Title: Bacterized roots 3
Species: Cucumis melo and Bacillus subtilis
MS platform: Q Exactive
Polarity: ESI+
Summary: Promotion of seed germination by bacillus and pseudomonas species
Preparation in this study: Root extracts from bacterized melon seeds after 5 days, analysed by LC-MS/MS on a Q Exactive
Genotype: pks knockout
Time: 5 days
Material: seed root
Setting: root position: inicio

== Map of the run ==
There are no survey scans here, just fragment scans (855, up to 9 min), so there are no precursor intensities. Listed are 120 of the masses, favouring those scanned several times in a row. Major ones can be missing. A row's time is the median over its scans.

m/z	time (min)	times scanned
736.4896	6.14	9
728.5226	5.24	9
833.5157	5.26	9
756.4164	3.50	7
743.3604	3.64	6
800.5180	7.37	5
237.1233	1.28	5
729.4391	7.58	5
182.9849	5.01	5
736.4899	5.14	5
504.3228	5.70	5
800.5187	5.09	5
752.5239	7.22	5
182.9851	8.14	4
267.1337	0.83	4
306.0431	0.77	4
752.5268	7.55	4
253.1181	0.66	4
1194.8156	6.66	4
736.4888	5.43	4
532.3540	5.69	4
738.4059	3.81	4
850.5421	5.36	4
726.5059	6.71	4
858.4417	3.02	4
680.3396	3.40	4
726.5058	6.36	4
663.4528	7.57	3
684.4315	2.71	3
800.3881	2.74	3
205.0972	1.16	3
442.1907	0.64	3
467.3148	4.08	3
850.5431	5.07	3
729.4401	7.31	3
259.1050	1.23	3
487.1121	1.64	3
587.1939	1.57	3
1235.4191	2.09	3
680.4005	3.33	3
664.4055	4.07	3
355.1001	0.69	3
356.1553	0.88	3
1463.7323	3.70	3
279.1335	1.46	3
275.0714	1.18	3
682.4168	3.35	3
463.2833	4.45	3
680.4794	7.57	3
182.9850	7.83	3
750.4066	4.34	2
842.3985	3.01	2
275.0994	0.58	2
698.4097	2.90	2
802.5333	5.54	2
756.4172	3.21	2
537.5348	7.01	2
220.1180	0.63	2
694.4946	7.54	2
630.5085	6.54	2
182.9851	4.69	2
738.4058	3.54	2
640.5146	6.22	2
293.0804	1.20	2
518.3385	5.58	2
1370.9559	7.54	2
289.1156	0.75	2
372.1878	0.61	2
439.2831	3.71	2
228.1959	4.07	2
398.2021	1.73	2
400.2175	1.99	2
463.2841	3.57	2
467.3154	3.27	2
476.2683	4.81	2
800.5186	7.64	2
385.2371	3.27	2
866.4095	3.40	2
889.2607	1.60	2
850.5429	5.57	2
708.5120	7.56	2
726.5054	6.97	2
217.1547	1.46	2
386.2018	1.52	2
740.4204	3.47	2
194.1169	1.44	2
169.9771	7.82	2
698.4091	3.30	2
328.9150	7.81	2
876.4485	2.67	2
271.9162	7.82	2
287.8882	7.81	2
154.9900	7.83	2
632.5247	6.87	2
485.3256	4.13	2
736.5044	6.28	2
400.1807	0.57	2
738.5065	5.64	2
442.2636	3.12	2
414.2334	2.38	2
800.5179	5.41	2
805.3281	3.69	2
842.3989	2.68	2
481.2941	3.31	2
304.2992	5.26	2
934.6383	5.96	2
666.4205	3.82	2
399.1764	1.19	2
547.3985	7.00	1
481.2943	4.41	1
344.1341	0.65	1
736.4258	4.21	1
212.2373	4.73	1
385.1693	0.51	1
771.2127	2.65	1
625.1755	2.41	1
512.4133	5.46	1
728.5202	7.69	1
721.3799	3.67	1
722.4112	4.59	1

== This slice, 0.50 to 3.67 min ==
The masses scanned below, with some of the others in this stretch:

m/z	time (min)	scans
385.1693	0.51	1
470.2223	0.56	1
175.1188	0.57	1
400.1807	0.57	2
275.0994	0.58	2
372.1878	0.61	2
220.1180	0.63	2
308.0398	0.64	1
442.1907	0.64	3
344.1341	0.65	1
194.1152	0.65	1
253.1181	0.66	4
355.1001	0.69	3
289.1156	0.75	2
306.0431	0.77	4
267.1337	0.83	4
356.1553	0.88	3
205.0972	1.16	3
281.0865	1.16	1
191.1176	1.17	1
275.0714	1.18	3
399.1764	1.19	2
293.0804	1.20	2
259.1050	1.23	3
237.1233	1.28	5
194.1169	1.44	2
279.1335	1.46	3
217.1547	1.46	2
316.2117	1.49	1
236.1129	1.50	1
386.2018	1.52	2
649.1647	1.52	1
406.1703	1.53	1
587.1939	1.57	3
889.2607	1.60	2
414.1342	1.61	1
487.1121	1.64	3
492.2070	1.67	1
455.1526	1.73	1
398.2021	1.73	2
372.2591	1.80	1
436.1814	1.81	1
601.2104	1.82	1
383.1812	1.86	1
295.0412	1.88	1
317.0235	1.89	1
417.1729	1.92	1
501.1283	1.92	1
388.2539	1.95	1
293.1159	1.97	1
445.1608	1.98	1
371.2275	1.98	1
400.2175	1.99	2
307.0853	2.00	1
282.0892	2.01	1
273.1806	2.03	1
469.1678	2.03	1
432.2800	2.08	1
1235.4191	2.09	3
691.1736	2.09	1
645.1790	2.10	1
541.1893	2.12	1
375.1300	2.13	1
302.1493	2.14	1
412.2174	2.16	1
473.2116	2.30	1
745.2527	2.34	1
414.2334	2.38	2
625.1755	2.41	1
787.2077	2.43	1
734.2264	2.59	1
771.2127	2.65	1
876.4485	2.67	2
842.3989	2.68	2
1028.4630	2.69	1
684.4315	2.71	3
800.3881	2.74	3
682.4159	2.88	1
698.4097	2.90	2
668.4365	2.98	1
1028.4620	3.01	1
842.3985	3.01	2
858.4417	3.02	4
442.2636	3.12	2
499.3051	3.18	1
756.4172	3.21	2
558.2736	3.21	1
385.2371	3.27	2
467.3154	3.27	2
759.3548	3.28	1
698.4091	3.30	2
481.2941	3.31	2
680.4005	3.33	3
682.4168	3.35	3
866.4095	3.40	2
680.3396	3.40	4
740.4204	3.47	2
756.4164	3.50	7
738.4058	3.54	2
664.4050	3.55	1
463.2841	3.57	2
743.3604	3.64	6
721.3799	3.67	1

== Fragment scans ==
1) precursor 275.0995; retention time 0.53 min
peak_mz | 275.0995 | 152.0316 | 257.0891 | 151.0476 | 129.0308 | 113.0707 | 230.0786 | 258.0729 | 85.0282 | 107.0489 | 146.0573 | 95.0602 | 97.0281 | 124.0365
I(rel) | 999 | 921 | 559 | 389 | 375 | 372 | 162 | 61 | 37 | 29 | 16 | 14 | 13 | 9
Ion formula probably C12H16N2NaO4+. Confidence 0.54.
Ranked candidates for C12H16N2O4 [M+Na]+: NC(CCC(=O)NCc1ccccc1O)C(=O)O 21%; NC(CCC(=O)NCc1ccc(O)cc1)C(=O)O 10%; other 69%
Annotated peaks: 85.0282 C4H5O2+; 113.0707 C5H9N2O+; 129.0308 C7H6NaO+; 151.0476 C5H8N2NaO2+; 152.0316 C5H7NNaO3+; 230.0786 C11H13NNaO3+; 257.0891 C12H14N2NaO3+; 258.0729 C12H13NNaO4+; 275.0995 C12H16N2NaO4+ precursor

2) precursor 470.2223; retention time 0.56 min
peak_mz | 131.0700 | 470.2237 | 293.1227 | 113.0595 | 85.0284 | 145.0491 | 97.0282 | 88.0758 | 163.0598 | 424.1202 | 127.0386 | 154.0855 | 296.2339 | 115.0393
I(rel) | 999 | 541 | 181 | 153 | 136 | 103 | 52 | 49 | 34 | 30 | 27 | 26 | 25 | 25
Likely formula C19H32O12 ([M+NH4]+, ion C19H36NO12+). Confidence 0.73.
Annotated peaks: 85.0284 C4H5O2+; 97.0282 C5H5O2+; 113.0595 C6H9O2+; 131.0700 C6H11O3+; 145.0491 C6H9O4+; 293.1227 C12H21O8+; 470.2237 C19H36NO12+ precursor

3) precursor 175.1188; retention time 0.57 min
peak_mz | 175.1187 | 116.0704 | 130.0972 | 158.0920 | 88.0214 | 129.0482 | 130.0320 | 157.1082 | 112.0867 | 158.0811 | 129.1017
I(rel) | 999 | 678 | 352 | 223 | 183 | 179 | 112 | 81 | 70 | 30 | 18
Likely Arginine, NC(N)=NCCCC(N)C(=O)O (C6H14N4O2, [M+H]+). Confidence 0.72.
Ranked candidates for C6H14N4O2 [M+H]+: Arginine, NC(N)=NCCCC(N)C(=O)O 72%; other 28%
Annotated peaks: 112.0867 C5H10N3+; 116.0704 C5H10NO2+ (piece *CCCC(N)C(=O)O); 130.0972 C5H12N3O+; 157.1082 C6H13N4O+; 158.0920 C6H12N3O2+; 175.1187 C6H15N4O2+ precursor

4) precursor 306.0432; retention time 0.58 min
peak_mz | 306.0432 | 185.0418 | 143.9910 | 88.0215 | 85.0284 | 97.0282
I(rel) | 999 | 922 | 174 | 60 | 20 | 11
Likely CN(C)C(=S)SC1OC(CO)C(O)C(O)C1O (C9H17NO5S2, [M+Na]+). Confidence 0.75.
Ranked candidates for C9H17NO5S2 [M+Na]+: CN(C)C(=S)SC1OC(CO)C(O)C(O)C1O 75%; other 25%
Annotated peaks: 88.0215 C3H6NS+; 143.9910 C3H7NNaS2+; 306.0432 C9H17NNaO5S2+ precursor

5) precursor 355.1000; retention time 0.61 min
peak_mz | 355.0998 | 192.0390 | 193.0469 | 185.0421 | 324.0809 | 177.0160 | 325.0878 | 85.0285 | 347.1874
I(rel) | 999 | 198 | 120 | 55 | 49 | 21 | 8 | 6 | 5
Tentatively Leonuriside A, COc1cc(O)cc(OC)c1OC1OC(CO)C(O)C(O)C1O or a related isomer (C14H20O9, [M+Na]+). Confidence 0.52.
Ranked candidates for C14H20O9 [M+Na]+: Leonuriside A, COc1cc(O)cc(OC)c1OC1OC(CO)C(O)C(O)C1O 32%; Koaburaside, COc1cc(OC2OC(CO)C(O)C(O)C2O)cc(OC)c1O 16%; other 52%
Annotated peaks: 177.0160 C7H6NaO4+; 185.0421 C6H10NaO5+; 192.0390 C8H9NaO4+•; 193.0469 C8H10NaO4+; 324.0809 C13H17NaO8+•; 325.0878 C13H18NaO8+; 355.0998 C14H20NaO9+ precursor

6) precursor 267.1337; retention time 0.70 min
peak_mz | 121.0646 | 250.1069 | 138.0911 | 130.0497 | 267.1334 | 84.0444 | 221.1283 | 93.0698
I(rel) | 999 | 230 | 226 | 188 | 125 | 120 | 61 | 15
Likely gamma-glutamyltyramine, NC(CCC(=O)NCCc1ccc(O)cc1)C(=O)O (C13H18N2O4, [M+H]+). Confidence 0.72. Likely class: Carboxylic acids and derivatives.
Ranked candidates for C13H18N2O4 [M+H]+: gamma-glutamyltyramine, NC(CCC(=O)NCCc1ccc(O)cc1)C(=O)O 72%; NC(=O)CCC(NCCc1ccc(O)cc1)C(=O)O 3%; other 25%
Annotated peaks: 84.0444 C4H6NO+; 121.0646 C8H9O+ (piece *CCc1ccc(O)cc1); 130.0497 C5H8NO3+ (piece *C(=O)CCC(N)C(=O)O); 138.0911 C8H12NO+ (piece *NCCc1ccc(O)cc1); 221.1283 C12H17N2O2+; 250.1069 C13H16NO4+; 267.1334 C13H19N2O4+ precursor

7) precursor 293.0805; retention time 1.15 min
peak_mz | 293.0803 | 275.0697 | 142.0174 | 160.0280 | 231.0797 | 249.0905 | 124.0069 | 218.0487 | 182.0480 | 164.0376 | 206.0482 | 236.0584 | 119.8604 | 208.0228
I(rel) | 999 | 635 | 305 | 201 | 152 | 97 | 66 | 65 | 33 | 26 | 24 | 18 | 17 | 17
Likely calcium adduct ion: CaC12H17N2O4+. Confidence 0.71.

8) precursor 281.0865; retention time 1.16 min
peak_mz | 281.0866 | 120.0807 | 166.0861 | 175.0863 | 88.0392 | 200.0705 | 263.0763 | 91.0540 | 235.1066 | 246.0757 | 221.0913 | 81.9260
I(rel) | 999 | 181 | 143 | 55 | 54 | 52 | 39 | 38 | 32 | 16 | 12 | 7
Mass differences fit H2O to 263.0763. Formula candidates: C11H13N4O5+, score 0.55. Top candidate: [M+H]+ of C11H12N4O5. Assuming C11H13N4O5+: assigned product ions: 263.0763 C11H11N4O4+, 175.0863 C10H11N2O+, 166.0861 C9H12NO2+, 120.0807 C8H10N+, 91.0540 C7H7+, 88.0392 C3H6NO2+. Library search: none.

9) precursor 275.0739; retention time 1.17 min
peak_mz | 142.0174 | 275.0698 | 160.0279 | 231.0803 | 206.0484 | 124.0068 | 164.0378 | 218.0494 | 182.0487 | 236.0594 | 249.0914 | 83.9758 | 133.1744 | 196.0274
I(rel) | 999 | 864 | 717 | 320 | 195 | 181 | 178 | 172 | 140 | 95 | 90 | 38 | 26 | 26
Likely calcium adduct ion: CaC15H13N3+. Confidence 0.51.

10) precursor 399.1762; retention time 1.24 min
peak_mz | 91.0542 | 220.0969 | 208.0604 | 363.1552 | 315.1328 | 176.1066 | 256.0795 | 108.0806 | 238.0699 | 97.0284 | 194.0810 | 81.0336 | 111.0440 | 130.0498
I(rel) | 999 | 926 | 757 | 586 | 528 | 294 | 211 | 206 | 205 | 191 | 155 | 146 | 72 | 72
Likely metal adduct ion. Confidence 0.61.

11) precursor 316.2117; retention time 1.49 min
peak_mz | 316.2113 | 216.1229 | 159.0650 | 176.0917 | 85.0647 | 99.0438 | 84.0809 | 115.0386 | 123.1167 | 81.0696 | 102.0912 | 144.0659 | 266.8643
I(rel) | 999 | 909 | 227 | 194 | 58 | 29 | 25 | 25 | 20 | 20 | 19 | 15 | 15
Tentatively COC(=O)CCC(=O)OCCN1C(C)(C)CC(O)CC1(C)C (C16H29NO5, [M+H]+). Confidence 0.66.
Ranked candidates for C16H29NO5 [M+H]+: COC(=O)CCC(=O)OCCN1C(C)(C)CC(O)CC1(C)C 66%; C=C(CC(=O)OC)OOCCN1C(C)(C)CC(O)CC1(C)C 6%; COC(=O)CCC(=O)OCCN1C(C)(C)CCC(O)C1(C)C 3%; other 25%
Annotated peaks: 85.0647 C5H9O+; 159.0650 C7H11O4+; 176.0917 C7H14NO4+; 216.1229 C10H18NO4+; 316.2113 C16H30NO5+ precursor

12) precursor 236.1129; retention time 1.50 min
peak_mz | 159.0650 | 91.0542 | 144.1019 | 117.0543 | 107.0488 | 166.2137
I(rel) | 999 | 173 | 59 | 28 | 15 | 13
Likely triacetin, CC(=O)OCC(COC(C)=O)OC(C)=O (C9H14O6, [M+NH4]+). Confidence 0.88.
Ranked candidates for C9H14O6 [M+NH4]+: triacetin, CC(=O)OCC(COC(C)=O)OC(C)=O 88%; 1,1-diacetyloxypropan-2-yl acetate, CC(=O)OC(C)C(OC(C)=O)OC(C)=O 4%; other 8%
Annotated peaks: 91.0542 C7H7+; 159.0650 C7H11O4+

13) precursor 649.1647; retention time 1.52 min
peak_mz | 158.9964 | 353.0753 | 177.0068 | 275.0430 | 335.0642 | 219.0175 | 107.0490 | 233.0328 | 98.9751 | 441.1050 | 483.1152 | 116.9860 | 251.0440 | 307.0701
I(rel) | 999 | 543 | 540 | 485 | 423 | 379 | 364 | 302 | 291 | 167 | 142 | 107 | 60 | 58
Fragments with one fitting formula: 107.0490 C7H7O+. Formula candidates: C23H39O17P2+, score 0.39. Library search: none.

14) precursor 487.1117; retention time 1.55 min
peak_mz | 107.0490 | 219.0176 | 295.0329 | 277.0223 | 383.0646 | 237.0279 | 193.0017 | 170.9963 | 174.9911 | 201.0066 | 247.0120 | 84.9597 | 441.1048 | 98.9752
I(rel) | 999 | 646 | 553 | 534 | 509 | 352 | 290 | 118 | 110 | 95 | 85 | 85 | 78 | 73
Fragments with one fitting formula: 107.0490 C7H7O+. Formula candidates: C18H23N4O10S+, score 0.21. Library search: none.

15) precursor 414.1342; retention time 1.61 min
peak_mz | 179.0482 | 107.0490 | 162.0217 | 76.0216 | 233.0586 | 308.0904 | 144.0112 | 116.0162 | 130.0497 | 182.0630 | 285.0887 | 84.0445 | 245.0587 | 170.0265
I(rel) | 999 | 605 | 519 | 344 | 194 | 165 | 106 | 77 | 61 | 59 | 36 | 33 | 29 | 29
Tentatively S-(4-Hydroxybenzyl)glutathione, NC(CCC(=O)NC(CSCc1ccc(O)cc1)C(=O)NCC(=O)O)C(=O)O or a related isomer (C17H23N3O7S, [M+H]+). Confidence 0.65.
Ranked candidates for C17H23N3O7S [M+H]+: S-(4-Hydroxybenzyl)glutathione, NC(CCC(=O)NC(CSCc1ccc(O)cc1)C(=O)NCC(=O)O)C(=O)O 17%; NC(CCC(=O)NC(CSCc1ccccc1O)C(=O)NCC(=O)O)C(=O)O 3%; other 80%
Annotated peaks: 76.0216 C2H6NS+; 107.0490 C7H7O+; 116.0162 C4H6NOS+; 130.0497 C5H8NO3+; 144.0112 C5H6NO2S+; 162.0217 C5H8NO3S+; 182.0630 C9H12NOS+; 308.0904 C10H18N3O6S+

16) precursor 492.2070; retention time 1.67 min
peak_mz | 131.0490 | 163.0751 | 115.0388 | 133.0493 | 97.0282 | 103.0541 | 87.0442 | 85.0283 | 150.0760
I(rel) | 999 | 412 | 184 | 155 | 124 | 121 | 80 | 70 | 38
Likely formula C21H30O12 ([M+NH4]+, ion C21H34NO12+). Confidence 1.00.
Ranked candidates for C21H30O12 [M+NH4]+: COc1cc(C=CCO)ccc1OC1OC(CO)C(O)C(OC2OCC(O)(CO)C2O)C1O 6%; COc1cc(C=CCOC2OC(COC3OCC(O)(CO)C3O)C(O)C(O)C2O)ccc1O 4%; COc1cc(C=CCO)ccc1OC1OC(COC2OCC(O)(CO)C2O)C(O)C(O)C1O 4%; other 86%
Annotated peaks: 85.0283 C4H5O2+; 87.0442 C4H7O2+; 97.0282 C5H5O2+; 103.0541 C8H7+; 115.0388 C5H7O3+; 131.0490 C9H7O+; 133.0493 C5H9O4+; 163.0751 C10H11O2+

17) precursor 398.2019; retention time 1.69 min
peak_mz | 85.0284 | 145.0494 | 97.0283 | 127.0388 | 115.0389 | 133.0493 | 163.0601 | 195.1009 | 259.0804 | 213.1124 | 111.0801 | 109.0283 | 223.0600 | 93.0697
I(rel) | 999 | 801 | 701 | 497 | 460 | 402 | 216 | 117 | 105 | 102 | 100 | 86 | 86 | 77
Tentatively C=C(C)CCOC1OC(COC2OCC(O)C(O)C2O)C(O)C(O)C1O or a related isomer (C16H28O10, [M+NH4]+). Confidence 0.52.
Ranked candidates for C16H28O10 [M+NH4]+: C=C(C)CCOC1OC(COC2OCC(O)C(O)C2O)C(O)C(O)C1O 8%; C=C(C)CCOC1OC(COC2OC(CO)C(O)C2O)C(O)C(O)C1O 5%; CCC=CCOC1OC(COC2OCC(O)C(O)C2O)C(O)C(O)C1O 5%; other 82%
Annotated peaks: 85.0284 C4H5O2+; 93.0697 C7H9+; 97.0283 C5H5O2+; 109.0283 C6H5O2+; 111.0801 C7H11O+; 115.0389 C5H7O3+; 127.0388 C6H7O3+; 133.0493 C5H9O4+; 145.0494 C6H9O4+; 163.0601 C6H11O5+; 195.1009 C11H15O3+; 213.1124 C11H17O4+

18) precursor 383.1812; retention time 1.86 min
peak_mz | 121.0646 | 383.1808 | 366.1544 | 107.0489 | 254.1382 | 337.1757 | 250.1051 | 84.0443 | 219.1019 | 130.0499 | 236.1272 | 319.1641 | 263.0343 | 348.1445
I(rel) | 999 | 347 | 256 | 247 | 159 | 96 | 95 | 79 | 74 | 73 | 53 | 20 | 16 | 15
Likely formula C18H26N2O7 ([M+H]+, ion C18H27N2O7+). Confidence 0.87. Likely class: Carboxylic acids and derivatives.
Annotated peaks: 84.0443 C4H6NO+; 107.0489 C7H7O+; 121.0646 C8H9O+; 130.0499 C5H8NO3+; 219.1019 C13H15O3+; 236.1272 C13H18NO3+; 254.1382 C13H20NO4+; 337.1757 C17H25N2O5+; 366.1544 C18H24NO7+; 383.1808 C18H27N2O7+ precursor

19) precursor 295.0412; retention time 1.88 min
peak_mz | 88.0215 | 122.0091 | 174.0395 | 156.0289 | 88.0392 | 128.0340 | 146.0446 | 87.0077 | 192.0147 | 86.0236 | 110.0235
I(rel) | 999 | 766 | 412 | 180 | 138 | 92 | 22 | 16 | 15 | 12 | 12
Ion formula probably C9H15N2O5S2+. This ion alone may not settle the call. Confidence 0.72.
Annotated peaks: 88.0215 C3H6NS+; 88.0392 C3H6NO2+; 128.0340 C5H6NO3+; 156.0289 C6H6NO4+

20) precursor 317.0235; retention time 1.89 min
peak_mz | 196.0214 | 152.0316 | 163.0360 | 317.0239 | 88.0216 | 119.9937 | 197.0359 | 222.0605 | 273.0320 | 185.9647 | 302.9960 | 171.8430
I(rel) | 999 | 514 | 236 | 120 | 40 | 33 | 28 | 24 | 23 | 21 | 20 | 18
Ion formula probably C9H14N2NaO5S2+. Confidence 0.73.
Annotated peaks: 88.0216 C3H6NS+; 152.0316 C5H7NNaO3+; 317.0239 C9H14N2NaO5S2+ precursor

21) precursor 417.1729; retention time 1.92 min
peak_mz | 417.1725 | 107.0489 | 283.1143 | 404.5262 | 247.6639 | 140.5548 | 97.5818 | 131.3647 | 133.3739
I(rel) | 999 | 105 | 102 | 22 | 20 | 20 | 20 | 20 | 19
Ion formula probably C19H29O10+. This ion alone may not settle the call.

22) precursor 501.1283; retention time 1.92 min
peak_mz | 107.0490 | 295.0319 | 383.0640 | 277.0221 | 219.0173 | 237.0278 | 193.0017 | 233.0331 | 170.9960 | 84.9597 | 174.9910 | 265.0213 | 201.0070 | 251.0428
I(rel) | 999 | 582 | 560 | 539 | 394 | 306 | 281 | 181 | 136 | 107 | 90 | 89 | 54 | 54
Likely metal adduct ion. Confidence 0.53.

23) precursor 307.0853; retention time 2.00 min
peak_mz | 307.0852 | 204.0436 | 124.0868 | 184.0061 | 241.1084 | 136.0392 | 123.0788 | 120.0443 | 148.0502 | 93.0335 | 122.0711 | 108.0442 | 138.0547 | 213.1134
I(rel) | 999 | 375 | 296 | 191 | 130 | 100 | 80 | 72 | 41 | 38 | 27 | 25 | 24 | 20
Likely Cc1cc(C)nc(NS(=O)(=O)c2ccc(NC=O)cc2)n1 (C13H14N4O3S, [M+H]+). Confidence 0.73.
Ranked candidates for C13H14N4O3S [M+H]+: Cc1cc(C)nc(NS(=O)(=O)c2ccc(NC=O)cc2)n1 73%; other 27%
Annotated peaks: 93.0335 C6H5O+; 108.0442 C6H6NO+; 120.0443 C7H6NO+ (piece *c1ccc(NC=O)cc1); 122.0711 C6H8N3+ (piece *Nc1nc(C)cc(C)n1); 123.0788 C6H9N3+•; 124.0868 C6H10N3+ (piece *Nc1nc(C)cc(C)n1); 136.0392 C7H6NO2+; 138.0547 C7H8NO2+; 148.0502 C7H6N3O+; 184.0061 C7H6NO3S+ (piece *S(=O)(=O)c1ccc(NC=O)cc1); 204.0436 C6H10N3O3S+; 213.1134 C12H13N4+; 241.1084 C13H13N4O+; 307.0852 C13H15N4O3S+ precursor

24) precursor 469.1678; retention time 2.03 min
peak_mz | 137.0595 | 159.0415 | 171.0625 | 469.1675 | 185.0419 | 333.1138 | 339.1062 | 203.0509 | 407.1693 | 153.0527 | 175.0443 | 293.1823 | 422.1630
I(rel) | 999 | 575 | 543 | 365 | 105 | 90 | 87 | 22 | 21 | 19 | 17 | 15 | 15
[M+Na]+ of C20H30O11; probably CCC(C)(O)C(O)C(=O)OCc1ccc(OC2OC(CO)C(O)C(O)C2O)c(OC)c1 or a near isomer. Confidence 0.75. Likely class: Organooxygen compounds.
Ranked candidates for C20H30O11 [M+Na]+: CCC(C)(O)C(O)C(=O)OCc1ccc(OC2OC(CO)C(O)C(O)C2O)c(OC)c1 23%; other 77%
Annotated peaks: 137.0595 C8H9O2+; 159.0415 C8H8NaO2+; 171.0625 C6H12NaO4+; 185.0419 C6H10NaO5+; 333.1138 C12H22NaO9+; 469.1675 C20H30NaO11+ precursor

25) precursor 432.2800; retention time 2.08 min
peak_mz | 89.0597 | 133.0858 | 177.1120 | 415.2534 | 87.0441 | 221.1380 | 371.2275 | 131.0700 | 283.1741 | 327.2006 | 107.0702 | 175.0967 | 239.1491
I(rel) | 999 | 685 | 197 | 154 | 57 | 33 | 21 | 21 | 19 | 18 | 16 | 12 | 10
Likely Nonaethylene glycol, OCCOCCOCCOCCOCCOCCOCCOCCOCCO (C18H38O10, [M+NH4]+). Confidence 0.88.
Ranked candidates for C18H38O10 [M+NH4]+: Nonaethylene glycol, OCCOCCOCCOCCOCCOCCOCCOCCOCCO 88%; other 12%
Annotated peaks: 87.0441 C4H7O2+; 89.0597 C4H9O2+ (piece *CCOCCO); 133.0858 C6H13O3+ (piece *CCOCCOCCO); 177.1120 C8H17O4+ (piece *CCOCCOCCOCCO); 415.2534 C18H39O10+

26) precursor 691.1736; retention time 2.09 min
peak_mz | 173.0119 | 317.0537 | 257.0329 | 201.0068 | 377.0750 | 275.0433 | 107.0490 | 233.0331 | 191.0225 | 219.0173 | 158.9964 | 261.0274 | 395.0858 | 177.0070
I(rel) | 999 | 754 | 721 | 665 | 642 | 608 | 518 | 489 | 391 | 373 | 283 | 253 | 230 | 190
Fragments with one fitting formula: 107.0490 C7H7O+. Formula candidates: C25H41O18P2+, score 0.11. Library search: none.

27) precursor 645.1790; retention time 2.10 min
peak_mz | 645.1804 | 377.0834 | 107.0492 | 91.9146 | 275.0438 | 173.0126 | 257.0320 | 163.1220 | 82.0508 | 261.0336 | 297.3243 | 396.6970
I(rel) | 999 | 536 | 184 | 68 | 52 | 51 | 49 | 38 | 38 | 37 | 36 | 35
Ion formula probably C29H34NaO15+. Confidence 0.50.
Annotated peaks: 107.0492 C7H7O+; 377.0834 C16H18NaO9+; 645.1804 C29H34NaO15+ precursor

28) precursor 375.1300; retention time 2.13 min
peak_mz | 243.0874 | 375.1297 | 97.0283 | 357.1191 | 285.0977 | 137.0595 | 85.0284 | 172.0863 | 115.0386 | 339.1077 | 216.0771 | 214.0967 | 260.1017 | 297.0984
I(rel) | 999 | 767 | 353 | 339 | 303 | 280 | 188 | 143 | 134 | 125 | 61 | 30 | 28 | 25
Likely formula C17H18N4O6 ([M+H]+, ion C17H19N4O6+). Confidence 0.97.
Annotated peaks: 85.0284 C4H5O2+; 97.0283 C5H5O2+; 115.0386 C5H7O3+; 137.0595 C8H9O2+; 172.0863 C10H10N3+; 216.0771 C11H10N3O2+; 243.0874 C12H11N4O2+; 285.0977 C14H13N4O3+; 339.1077 C17H15N4O4+; 357.1191 C17H17N4O5+; 375.1297 C17H19N4O6+ precursor

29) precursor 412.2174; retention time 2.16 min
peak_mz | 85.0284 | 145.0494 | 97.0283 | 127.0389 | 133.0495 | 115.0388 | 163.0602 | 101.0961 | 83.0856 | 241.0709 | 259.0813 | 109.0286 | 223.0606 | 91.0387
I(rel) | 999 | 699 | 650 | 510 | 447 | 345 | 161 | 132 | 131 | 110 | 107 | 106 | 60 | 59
[M+NH4]+ of C17H30O10; probably 3-Hexenylvicianoside, CCC=CCCOC1OC(COC2OCC(O)C(O)C2O)C(O)C(O)C1O or a near isomer. Confidence 0.75.
Ranked candidates for C17H30O10 [M+NH4]+: 3-Hexenylvicianoside, CCC=CCCOC1OC(COC2OCC(O)C(O)C2O)C(O)C(O)C1O 40%; CCC=CCCOC1OC(COC2OC(CO)C(O)C2O)C(O)C(O)C1O 9%; CCC=CCCOC1OC(COC2OCC(O)(CO)C2O)C(O)C(O)C1O 4%; other 47%
Annotated peaks: 83.0856 C6H11+; 85.0284 C4H5O2+; 91.0387 C3H7O3+; 97.0283 C5H5O2+; 101.0961 C6H13O+; 109.0286 C6H5O2+; 115.0388 C5H7O3+; 127.0389 C6H7O3+; 133.0495 C5H9O4+; 145.0494 C6H9O4+; 163.0602 C6H11O5+; 223.0606 C11H11O5+

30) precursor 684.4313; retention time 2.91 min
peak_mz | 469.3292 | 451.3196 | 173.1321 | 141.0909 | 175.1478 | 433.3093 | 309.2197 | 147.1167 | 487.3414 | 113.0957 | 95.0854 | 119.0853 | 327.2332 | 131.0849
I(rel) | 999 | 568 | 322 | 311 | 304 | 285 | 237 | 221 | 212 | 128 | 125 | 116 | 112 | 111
Likely formula C36H58O11 ([M+NH4]+, ion C36H62NO11+). Confidence 0.94.
Annotated peaks: 95.0854 C7H11+; 113.0957 C7H13O+; 119.0853 C9H11+; 131.0849 C10H11+; 141.0909 C8H13O2+; 147.1167 C11H15+; 173.1321 C13H17+; 175.1478 C13H19+; 309.2197 C22H29O+; 327.2332 C22H31O2+; 487.3414 C30H47O5+

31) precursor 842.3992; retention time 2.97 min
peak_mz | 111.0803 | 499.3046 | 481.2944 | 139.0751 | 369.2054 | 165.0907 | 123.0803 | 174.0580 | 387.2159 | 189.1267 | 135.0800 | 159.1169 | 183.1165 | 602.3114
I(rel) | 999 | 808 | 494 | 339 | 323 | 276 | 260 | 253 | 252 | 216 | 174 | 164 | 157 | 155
Ion formula probably C41H64NO15S+. Confidence 0.69.
Annotated peaks: 111.0803 C7H11O+; 123.0803 C8H11O+; 135.0800 C9H11O+; 139.0751 C8H11O2+; 159.1169 C12H15+; 165.0907 C10H13O2+; 174.0580 C7H12NO2S+; 183.1165 C14H15+; 189.1267 C13H17O+; 369.2054 C23H29O4+; 387.2159 C23H31O5+; 481.2944 C30H41O5+; 499.3046 C30H43O6+

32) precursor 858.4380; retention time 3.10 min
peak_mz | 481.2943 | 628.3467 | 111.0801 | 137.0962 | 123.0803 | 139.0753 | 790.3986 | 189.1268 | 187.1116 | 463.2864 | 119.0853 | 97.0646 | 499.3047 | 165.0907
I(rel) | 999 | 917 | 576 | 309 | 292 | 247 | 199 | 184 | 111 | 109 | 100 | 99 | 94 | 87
Fragments with one fitting formula: 137.0962 C9H13O+, 123.0803 C8H11O+, 119.0853 C9H11+. No confident formula. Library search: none.

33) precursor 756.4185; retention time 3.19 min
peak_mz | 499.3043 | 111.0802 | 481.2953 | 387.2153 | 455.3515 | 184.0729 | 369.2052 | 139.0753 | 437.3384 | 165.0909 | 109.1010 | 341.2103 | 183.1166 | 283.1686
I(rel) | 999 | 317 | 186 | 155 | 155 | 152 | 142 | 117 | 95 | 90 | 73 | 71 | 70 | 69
Likely formula C38H58O14 ([M+NH4]+, ion C38H62NO14+). Confidence 0.71.
Ranked candidates for C38H58O14 [M+NH4]+: CC(=O)OC(C)(C)C=CC(=O)C(C)(O)C1C(O)CC2(C)C3C(O)C=C4C(CC(OC5OC(CO)C(O)C(O)C5O)C(O)C4(C)C)C3(C)C(=O)CC12C (in silico) 10%; other 90%
Annotated peaks: 109.1010 C8H13+; 111.0802 C7H11O+; 139.0753 C8H11O2+; 165.0909 C10H13O2+; 183.1166 C14H15+; 283.1686 C19H23O2+; 341.2103 C22H29O3+; 369.2052 C23H29O4+; 387.2153 C23H31O5+; 455.3515 C30H47O3+; 499.3043 C30H43O6+

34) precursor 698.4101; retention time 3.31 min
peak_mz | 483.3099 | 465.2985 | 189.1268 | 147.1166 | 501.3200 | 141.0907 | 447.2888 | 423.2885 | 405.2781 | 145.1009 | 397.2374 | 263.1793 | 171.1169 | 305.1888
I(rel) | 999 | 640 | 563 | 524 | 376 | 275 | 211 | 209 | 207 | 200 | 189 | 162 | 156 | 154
Composition C36H60NO12+; not identified further. Confidence 0.99.
Annotated peaks: 141.0907 C8H13O2+; 145.1009 C11H13+; 147.1166 C11H15+; 171.1169 C13H15+; 189.1268 C13H17O+; 263.1793 C20H23+; 305.1888 C22H25O+; 501.3200 C30H45O6+

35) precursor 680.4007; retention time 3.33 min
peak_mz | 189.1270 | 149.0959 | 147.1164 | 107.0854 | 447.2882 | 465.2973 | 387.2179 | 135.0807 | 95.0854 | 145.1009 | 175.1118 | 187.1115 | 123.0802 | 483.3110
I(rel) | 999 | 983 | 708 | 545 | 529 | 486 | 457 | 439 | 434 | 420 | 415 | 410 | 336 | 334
Likely formula C36H54O11 ([M+NH4]+, ion C36H58NO11+). Confidence 0.79.
Annotated peaks: 95.0854 C7H11+; 107.0854 C8H11+; 123.0802 C8H11O+; 135.0807 C9H11O+; 145.1009 C11H13+; 147.1164 C11H15+; 149.0959 C10H13O+; 175.1118 C12H15O+; 187.1115 C13H15O+; 189.1270 C13H17O+; 387.2179 C23H31O5+; 483.3110 C30H43O5+

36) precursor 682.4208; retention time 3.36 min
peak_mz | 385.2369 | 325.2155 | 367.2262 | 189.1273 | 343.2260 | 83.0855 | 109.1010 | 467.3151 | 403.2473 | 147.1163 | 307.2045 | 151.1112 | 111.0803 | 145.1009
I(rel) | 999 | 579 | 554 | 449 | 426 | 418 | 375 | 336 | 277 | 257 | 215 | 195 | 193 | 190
Fragments with one fitting formula: 147.1163 C11H15+, 145.1009 C11H13+, 109.1010 C8H13+, 83.0855 C6H11+. No confident formula. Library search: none.

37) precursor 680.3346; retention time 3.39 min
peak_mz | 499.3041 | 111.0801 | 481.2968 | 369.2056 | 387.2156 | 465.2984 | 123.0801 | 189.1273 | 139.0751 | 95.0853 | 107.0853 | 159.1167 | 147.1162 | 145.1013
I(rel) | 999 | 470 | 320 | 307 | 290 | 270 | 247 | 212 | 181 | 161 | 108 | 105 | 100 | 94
Fragments with one fitting formula: 159.1167 C12H15+, 147.1162 C11H15+, 145.1013 C11H13+, 107.0853 C8H11+, 95.0853 C7H11+. No confident formula. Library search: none.

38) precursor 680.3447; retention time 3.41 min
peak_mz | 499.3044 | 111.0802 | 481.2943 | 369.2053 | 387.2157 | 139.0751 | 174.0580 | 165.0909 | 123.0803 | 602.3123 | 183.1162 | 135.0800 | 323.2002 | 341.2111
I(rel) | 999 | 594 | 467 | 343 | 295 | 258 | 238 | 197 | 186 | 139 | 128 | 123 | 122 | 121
Fragments with one fitting formula: 123.0803 C8H11O+. Formula candidates: C38H50NO10+, score 0.12. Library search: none.

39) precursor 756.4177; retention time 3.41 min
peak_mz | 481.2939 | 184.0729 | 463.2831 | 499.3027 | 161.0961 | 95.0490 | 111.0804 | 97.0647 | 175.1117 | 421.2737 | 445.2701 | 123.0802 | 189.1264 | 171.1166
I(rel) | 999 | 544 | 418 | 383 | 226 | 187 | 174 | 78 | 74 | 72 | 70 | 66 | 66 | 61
Fragments with one fitting formula: 171.1166 C13H15+, 111.0804 C7H11O+, 97.0647 C6H9O+. No confident formula. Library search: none. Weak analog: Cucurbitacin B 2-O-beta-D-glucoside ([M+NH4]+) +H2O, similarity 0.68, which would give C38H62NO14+.

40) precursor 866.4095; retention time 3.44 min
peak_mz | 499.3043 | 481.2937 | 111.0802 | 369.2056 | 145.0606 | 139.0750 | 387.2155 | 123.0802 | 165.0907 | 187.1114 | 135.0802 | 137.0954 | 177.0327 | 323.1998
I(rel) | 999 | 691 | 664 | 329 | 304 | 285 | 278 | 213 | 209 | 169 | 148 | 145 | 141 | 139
Ion formula probably C42H64N3O14S+. Confidence 0.61.
Ranked candidates for C42H63N3O14S [M+H]+: CC(=O)OC(C)(C)C(CC(=O)C(C)(O)C1C(O)CC2(C)C3CC=C4C(CC(O)C(=O)C4(C)C)C3(C)C(=O)CC12C)SCC(NC(=O)CCC(N)C(=O)O)C(=O)NCC(=O)O (in silico) 15%; other 85%
Annotated peaks: 111.0802 C7H11O+; 123.0802 C8H11O+; 135.0802 C9H11O+; 137.0954 C9H13O+; 139.0750 C8H11O2+; 145.0606 C5H9N2O3+; 165.0907 C10H13O2+; 187.1114 C13H15O+

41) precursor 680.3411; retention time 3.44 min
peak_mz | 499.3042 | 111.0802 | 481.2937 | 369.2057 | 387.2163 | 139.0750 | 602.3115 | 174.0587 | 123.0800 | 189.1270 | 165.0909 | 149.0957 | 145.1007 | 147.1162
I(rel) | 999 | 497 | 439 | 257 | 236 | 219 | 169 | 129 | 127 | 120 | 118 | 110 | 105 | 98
Fragments with one fitting formula: 147.1162 C11H15+, 145.1007 C11H13+. No confident formula. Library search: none.

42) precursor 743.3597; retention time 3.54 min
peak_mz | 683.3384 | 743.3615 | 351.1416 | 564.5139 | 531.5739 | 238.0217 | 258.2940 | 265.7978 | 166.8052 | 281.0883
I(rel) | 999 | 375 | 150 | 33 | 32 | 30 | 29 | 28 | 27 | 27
[M+Na]+ of C38H56O13; probably Cucurbitacin B 2-O-beta-D-glucoside, CC(=O)OC(C)(C)C=CC(=O)C(C)(O)C1C(O)CC2(C)C3CC=C4C(CC(OC5OC(CO)C(O)C(O)C5O)C(=O)C4(C)C)C3(C)C(=O)CC12C or a near isomer. Confidence 0.79.
Ranked candidates for C38H56O13 [M+Na]+: Cucurbitacin B 2-O-beta-D-glucoside, CC(=O)OC(C)(C)C=CC(=O)C(C)(O)C1C(O)CC2(C)C3CC=C4C(CC(OC5OC(CO)C(O)C(O)C5O)C(=O)C4(C)C)C3(C)C(=O)CC12C 24%; CC(=O)OC(C)(C)C=CC(=O)C(C)(O)C1C(OC2OC(CO)C(O)C(O)C2O)CC2(C)C3CC=C4C(CC(O)C(=O)C4(C)C)C3(C)C(=O)CC12C 6%; other 70%
Annotated peaks: 683.3384 C36H52NaO11+; 743.3615 C38H56NaO13+ precursor

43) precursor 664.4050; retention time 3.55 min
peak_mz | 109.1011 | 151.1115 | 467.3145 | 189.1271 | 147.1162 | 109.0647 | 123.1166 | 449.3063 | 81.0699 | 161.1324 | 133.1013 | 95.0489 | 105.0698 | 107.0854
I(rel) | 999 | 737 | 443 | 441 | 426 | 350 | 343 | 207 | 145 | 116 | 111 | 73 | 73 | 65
Likely formula C36H54O10 ([M+NH4]+, ion C36H58NO10+). Confidence 0.88.
Annotated peaks: 81.0699 C6H9+; 95.0489 C6H7O+; 105.0698 C8H9+; 107.0854 C8H11+; 109.0647 C7H9O+; 109.1011 C8H13+; 123.1166 C9H15+; 133.1013 C10H13+; 147.1162 C11H15+; 151.1115 C10H15O+; 161.1324 C12H17+; 189.1271 C13H17O+; 467.3145 C30H43O4+

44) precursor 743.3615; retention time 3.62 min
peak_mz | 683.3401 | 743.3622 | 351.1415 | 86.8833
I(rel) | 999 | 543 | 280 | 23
[M+Na]+ of C38H56O13; probably Cucurbitacin B 2-O-beta-D-glucoside, CC(=O)OC(C)(C)C=CC(=O)C(C)(O)C1C(O)CC2(C)C3CC=C4C(CC(OC5OC(CO)C(O)C(O)C5O)C(=O)C4(C)C)C3(C)C(=O)CC12C or a near isomer. Confidence 0.72.
Ranked candidates for C38H56O13 [M+Na]+: Cucurbitacin B 2-O-beta-D-glucoside, CC(=O)OC(C)(C)C=CC(=O)C(C)(O)C1C(O)CC2(C)C3CC=C4C(CC(OC5OC(CO)C(O)C(O)C5O)C(=O)C4(C)C)C3(C)C(=O)CC12C 39%; CC(=O)OC(C)(C)C=CC(=O)C(C)(O)C1C(O)CC2(C)C3CC=C4C(CC5OC6OC(CO)C(O)C(O)C6OC5(O)C4(C)C)C3(C)C(=O)CC12C 6%; CC(=O)OC(C)(C)CCC(=O)C(C)(O)C1C(OC2OC(CO)C(O)C(O)C2O)CC2(C)C3CC=C4C(C=C(O)C(=O)C4(C)C)C3(C)C(=O)CC12C 3%; other 52%
Annotated peaks: 683.3401 C36H52NaO11+; 743.3622 C38H56NaO13+ precursor

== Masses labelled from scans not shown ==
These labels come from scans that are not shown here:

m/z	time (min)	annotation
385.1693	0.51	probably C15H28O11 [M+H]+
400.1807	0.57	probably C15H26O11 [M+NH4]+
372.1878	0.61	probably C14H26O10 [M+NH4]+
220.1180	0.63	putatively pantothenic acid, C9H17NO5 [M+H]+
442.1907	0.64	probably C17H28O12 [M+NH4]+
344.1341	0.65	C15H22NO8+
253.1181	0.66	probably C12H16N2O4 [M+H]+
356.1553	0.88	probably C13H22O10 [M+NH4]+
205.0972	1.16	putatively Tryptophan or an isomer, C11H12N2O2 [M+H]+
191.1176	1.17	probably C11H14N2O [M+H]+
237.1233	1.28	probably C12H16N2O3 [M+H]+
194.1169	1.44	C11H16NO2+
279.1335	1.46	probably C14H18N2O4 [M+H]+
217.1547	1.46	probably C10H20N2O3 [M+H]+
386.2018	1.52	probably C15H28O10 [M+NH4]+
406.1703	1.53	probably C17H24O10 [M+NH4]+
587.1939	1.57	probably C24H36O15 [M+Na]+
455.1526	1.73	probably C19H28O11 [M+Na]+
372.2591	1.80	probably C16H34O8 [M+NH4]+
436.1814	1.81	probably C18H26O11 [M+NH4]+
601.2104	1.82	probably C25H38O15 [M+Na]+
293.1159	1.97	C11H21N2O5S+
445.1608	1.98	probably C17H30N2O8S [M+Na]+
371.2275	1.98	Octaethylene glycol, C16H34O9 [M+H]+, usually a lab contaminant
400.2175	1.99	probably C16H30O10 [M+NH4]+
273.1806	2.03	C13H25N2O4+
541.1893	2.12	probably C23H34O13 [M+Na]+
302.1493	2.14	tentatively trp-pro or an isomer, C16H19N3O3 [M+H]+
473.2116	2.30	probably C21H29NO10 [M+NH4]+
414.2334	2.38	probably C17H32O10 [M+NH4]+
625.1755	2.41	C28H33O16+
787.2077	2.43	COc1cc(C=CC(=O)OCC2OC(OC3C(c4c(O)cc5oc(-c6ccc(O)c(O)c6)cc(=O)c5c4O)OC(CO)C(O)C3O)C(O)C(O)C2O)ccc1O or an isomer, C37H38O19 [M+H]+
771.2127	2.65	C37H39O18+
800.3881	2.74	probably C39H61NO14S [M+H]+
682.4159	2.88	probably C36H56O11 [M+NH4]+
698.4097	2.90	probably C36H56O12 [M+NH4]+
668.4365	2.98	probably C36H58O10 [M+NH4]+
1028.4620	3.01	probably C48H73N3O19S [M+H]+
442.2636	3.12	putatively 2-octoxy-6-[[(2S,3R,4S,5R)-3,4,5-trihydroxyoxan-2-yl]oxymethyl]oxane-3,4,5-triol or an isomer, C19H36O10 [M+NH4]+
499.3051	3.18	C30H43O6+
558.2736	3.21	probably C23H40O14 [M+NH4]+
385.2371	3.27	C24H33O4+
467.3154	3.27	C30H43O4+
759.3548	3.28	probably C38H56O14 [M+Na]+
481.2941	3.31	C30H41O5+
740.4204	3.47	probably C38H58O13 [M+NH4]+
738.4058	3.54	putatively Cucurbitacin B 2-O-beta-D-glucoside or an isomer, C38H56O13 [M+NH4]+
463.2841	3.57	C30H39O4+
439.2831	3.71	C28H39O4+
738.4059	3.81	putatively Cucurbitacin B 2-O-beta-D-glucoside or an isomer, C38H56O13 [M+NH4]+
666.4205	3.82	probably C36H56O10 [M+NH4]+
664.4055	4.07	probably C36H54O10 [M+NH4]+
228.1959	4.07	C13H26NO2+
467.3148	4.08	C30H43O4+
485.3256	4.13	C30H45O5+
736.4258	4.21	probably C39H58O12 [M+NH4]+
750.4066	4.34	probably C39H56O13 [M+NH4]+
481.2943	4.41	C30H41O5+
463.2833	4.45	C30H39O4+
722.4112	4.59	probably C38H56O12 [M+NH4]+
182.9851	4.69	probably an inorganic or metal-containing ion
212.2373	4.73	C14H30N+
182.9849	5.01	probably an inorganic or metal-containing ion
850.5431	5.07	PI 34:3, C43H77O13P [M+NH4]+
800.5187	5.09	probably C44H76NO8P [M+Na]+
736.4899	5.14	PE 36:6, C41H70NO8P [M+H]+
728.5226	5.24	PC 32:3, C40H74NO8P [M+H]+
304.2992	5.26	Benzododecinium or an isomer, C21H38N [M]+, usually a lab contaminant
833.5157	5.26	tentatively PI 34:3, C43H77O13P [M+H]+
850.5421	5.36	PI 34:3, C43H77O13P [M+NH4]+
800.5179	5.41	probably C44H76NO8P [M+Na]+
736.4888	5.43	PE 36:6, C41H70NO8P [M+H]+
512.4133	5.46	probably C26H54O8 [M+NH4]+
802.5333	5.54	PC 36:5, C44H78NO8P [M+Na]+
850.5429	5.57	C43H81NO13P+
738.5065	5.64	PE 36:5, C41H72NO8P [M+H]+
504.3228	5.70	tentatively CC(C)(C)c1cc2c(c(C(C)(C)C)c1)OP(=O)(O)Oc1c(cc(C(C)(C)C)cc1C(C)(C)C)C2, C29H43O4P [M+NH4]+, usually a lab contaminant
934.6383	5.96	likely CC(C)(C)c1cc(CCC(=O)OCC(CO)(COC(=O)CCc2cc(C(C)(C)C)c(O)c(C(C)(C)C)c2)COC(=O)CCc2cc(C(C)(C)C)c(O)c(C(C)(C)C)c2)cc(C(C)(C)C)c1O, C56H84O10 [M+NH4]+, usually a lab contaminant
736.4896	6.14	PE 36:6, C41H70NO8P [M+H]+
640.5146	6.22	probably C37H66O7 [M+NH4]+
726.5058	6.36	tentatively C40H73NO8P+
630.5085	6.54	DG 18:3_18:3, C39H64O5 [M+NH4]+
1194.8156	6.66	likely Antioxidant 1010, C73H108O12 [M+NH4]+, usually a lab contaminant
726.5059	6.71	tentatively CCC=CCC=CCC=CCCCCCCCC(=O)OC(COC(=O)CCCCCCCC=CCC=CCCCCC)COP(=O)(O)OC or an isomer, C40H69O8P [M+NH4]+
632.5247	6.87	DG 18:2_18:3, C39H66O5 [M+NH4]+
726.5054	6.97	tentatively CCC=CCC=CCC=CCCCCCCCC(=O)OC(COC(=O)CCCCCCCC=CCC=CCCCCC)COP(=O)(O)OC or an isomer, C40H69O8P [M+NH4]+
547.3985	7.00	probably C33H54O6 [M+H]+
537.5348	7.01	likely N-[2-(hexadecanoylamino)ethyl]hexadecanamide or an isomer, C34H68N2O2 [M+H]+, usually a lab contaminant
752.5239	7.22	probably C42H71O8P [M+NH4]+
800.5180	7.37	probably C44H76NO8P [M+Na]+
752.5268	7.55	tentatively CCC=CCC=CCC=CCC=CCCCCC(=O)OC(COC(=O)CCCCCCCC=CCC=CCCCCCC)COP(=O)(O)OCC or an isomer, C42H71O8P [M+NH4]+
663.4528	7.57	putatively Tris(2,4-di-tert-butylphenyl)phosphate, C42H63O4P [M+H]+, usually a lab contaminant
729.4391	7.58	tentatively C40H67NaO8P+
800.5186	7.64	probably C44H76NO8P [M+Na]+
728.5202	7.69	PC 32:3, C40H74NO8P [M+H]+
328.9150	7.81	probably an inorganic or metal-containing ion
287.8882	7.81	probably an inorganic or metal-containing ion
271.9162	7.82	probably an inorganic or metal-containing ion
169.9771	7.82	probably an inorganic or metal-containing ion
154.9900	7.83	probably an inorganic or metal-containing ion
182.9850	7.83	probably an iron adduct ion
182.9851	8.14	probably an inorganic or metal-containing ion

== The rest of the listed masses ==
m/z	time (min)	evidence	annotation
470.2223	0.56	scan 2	probably C19H32O12 [M+NH4]+
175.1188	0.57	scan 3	likely Arginine, C6H14N4O2 [M+H]+
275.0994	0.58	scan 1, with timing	probably [M+Na]+ of the molecule that gives 253.1181 (C12H16N2O4)
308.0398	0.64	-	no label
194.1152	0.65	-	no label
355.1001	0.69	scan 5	tentatively Leonuriside A or an isomer, C14H20O9 [M+Na]+
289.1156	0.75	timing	probably [M+Na]+ of the molecule that gives 267.1337 (likely gamma-glutamyltyramine)
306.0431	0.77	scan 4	likely CN(C)C(=S)SC1OC(CO)C(O)C(O)C1O, C9H17NO5S2 [M+Na]+
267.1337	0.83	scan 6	likely gamma-glutamyltyramine, C13H18N2O4 [M+H]+
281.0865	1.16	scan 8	no label
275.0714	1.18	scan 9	probably a calcium adduct ion
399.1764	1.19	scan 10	probably a metal adduct ion
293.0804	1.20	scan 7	probably a calcium adduct ion
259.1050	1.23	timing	probably [M+Na]+ of the molecule that gives 237.1233 (C12H16N2O3)
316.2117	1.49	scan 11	tentatively COC(=O)CCC(=O)OCCN1C(C)(C)CC(O)CC1(C)C, C16H29NO5 [M+H]+, usually a lab contaminant
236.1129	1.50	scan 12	likely triacetin, C9H14O6 [M+NH4]+
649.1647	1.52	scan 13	no label
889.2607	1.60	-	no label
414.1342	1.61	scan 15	tentatively S-(4-Hydroxybenzyl)glutathione or an isomer, C17H23N3O7S [M+H]+
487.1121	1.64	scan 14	no label
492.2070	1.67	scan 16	probably C21H30O12 [M+NH4]+
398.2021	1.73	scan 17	tentatively C=C(C)CCOC1OC(COC2OCC(O)C(O)C2O)C(O)C(O)C1O or an isomer, C16H28O10 [M+NH4]+
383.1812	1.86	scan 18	probably C18H26N2O7 [M+H]+
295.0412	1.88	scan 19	tentatively C9H15N2O5S2+
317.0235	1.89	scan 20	tentatively C9H14N2NaO5S2+
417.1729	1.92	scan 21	tentatively C19H29O10+
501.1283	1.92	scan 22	probably a metal adduct ion
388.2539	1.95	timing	probably [M+NH4]+ of the molecule that gives 371.2275 (Octaethylene glycol), usually a lab contaminant
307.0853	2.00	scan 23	likely Cc1cc(C)nc(NS(=O)(=O)c2ccc(NC=O)cc2)n1, C13H14N4O3S [M+H]+
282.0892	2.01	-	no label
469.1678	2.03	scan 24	likely CCC(C)(O)C(O)C(=O)OCc1ccc(OC2OC(CO)C(O)C(O)C2O)c(OC)c1 or an isomer, C20H30O11 [M+Na]+
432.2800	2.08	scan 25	likely Nonaethylene glycol, C18H38O10 [M+NH4]+, usually a lab contaminant
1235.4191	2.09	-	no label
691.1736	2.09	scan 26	no label
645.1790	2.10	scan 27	tentatively C29H34NaO15+
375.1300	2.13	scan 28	probably C17H18N4O6 [M+H]+
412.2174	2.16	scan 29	likely 3-Hexenylvicianoside or an isomer, C17H30O10 [M+NH4]+
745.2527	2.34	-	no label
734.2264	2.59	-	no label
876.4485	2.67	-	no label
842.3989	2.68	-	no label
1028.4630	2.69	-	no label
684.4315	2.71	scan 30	probably C36H58O11 [M+NH4]+
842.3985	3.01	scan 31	tentatively C41H64NO15S+
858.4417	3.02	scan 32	no label
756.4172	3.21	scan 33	probably C38H58O14 [M+NH4]+
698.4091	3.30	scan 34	C36H60NO12+
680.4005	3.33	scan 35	probably C36H54O11 [M+NH4]+
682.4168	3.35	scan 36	no label
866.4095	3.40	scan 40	tentatively C42H64N3O14S+
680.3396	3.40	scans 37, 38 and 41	no label
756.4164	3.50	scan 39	no label
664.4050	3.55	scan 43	probably C36H54O10 [M+NH4]+
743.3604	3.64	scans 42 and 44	likely Cucurbitacin B 2-O-beta-D-glucoside or an isomer, C38H56O13 [M+Na]+
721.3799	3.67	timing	probably [M+H]+ of the molecule that gives 743.3604 (likely Cucurbitacin B 2-O-beta-D-glucoside or an isomer)
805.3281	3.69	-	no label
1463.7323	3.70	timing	probably [2M+Na]+ of the molecule that gives 743.3604 (likely Cucurbitacin B 2-O-beta-D-glucoside or an isomer)
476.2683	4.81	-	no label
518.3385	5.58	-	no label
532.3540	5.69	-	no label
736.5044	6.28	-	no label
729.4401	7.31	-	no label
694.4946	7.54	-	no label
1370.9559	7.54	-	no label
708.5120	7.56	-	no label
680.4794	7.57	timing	probably [M+NH4]+ of the molecule that gives 663.4528 (putatively Tris(2,4-di-tert-butylphenyl)phosphate), usually a lab contaminant

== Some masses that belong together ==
- At 0.66 min, 2 masses probably come from one molecule, C12H16N2O4: 253.1181 [M+H]+ and 275.0994 [M+Na]+.
- At 0.83 min, 2 masses probably come from one molecule, likely gamma-glutamyltyramine (C13H18N2O4): 267.1337 [M+H]+ and 289.1156 [M+Na]+.
- At 1.28 min, 2 masses probably come from one molecule, C12H16N2O3: 237.1233 [M+H]+ and 259.1050 [M+Na]+.
- At 1.98 min, 2 masses probably come from one molecule, Octaethylene glycol (C16H34O9), usually a lab contaminant: 371.2275 [M+H]+ and 388.2539 [M+NH4]+.
- At 3.64 min, 3 masses probably come from one molecule, likely Cucurbitacin B 2-O-beta-D-glucoside or an isomer (C38H56O13): 743.3604 [M+Na]+, 721.3799 [M+H]+ and 1463.7323 [2M+Na]+.
- At 7.57 min, 2 masses probably come from one molecule, putatively Tris(2,4-di-tert-butylphenyl)phosphate (C42H63O4P), usually a lab contaminant: 663.4528 [M+H]+ and 680.4794 [M+NH4]+.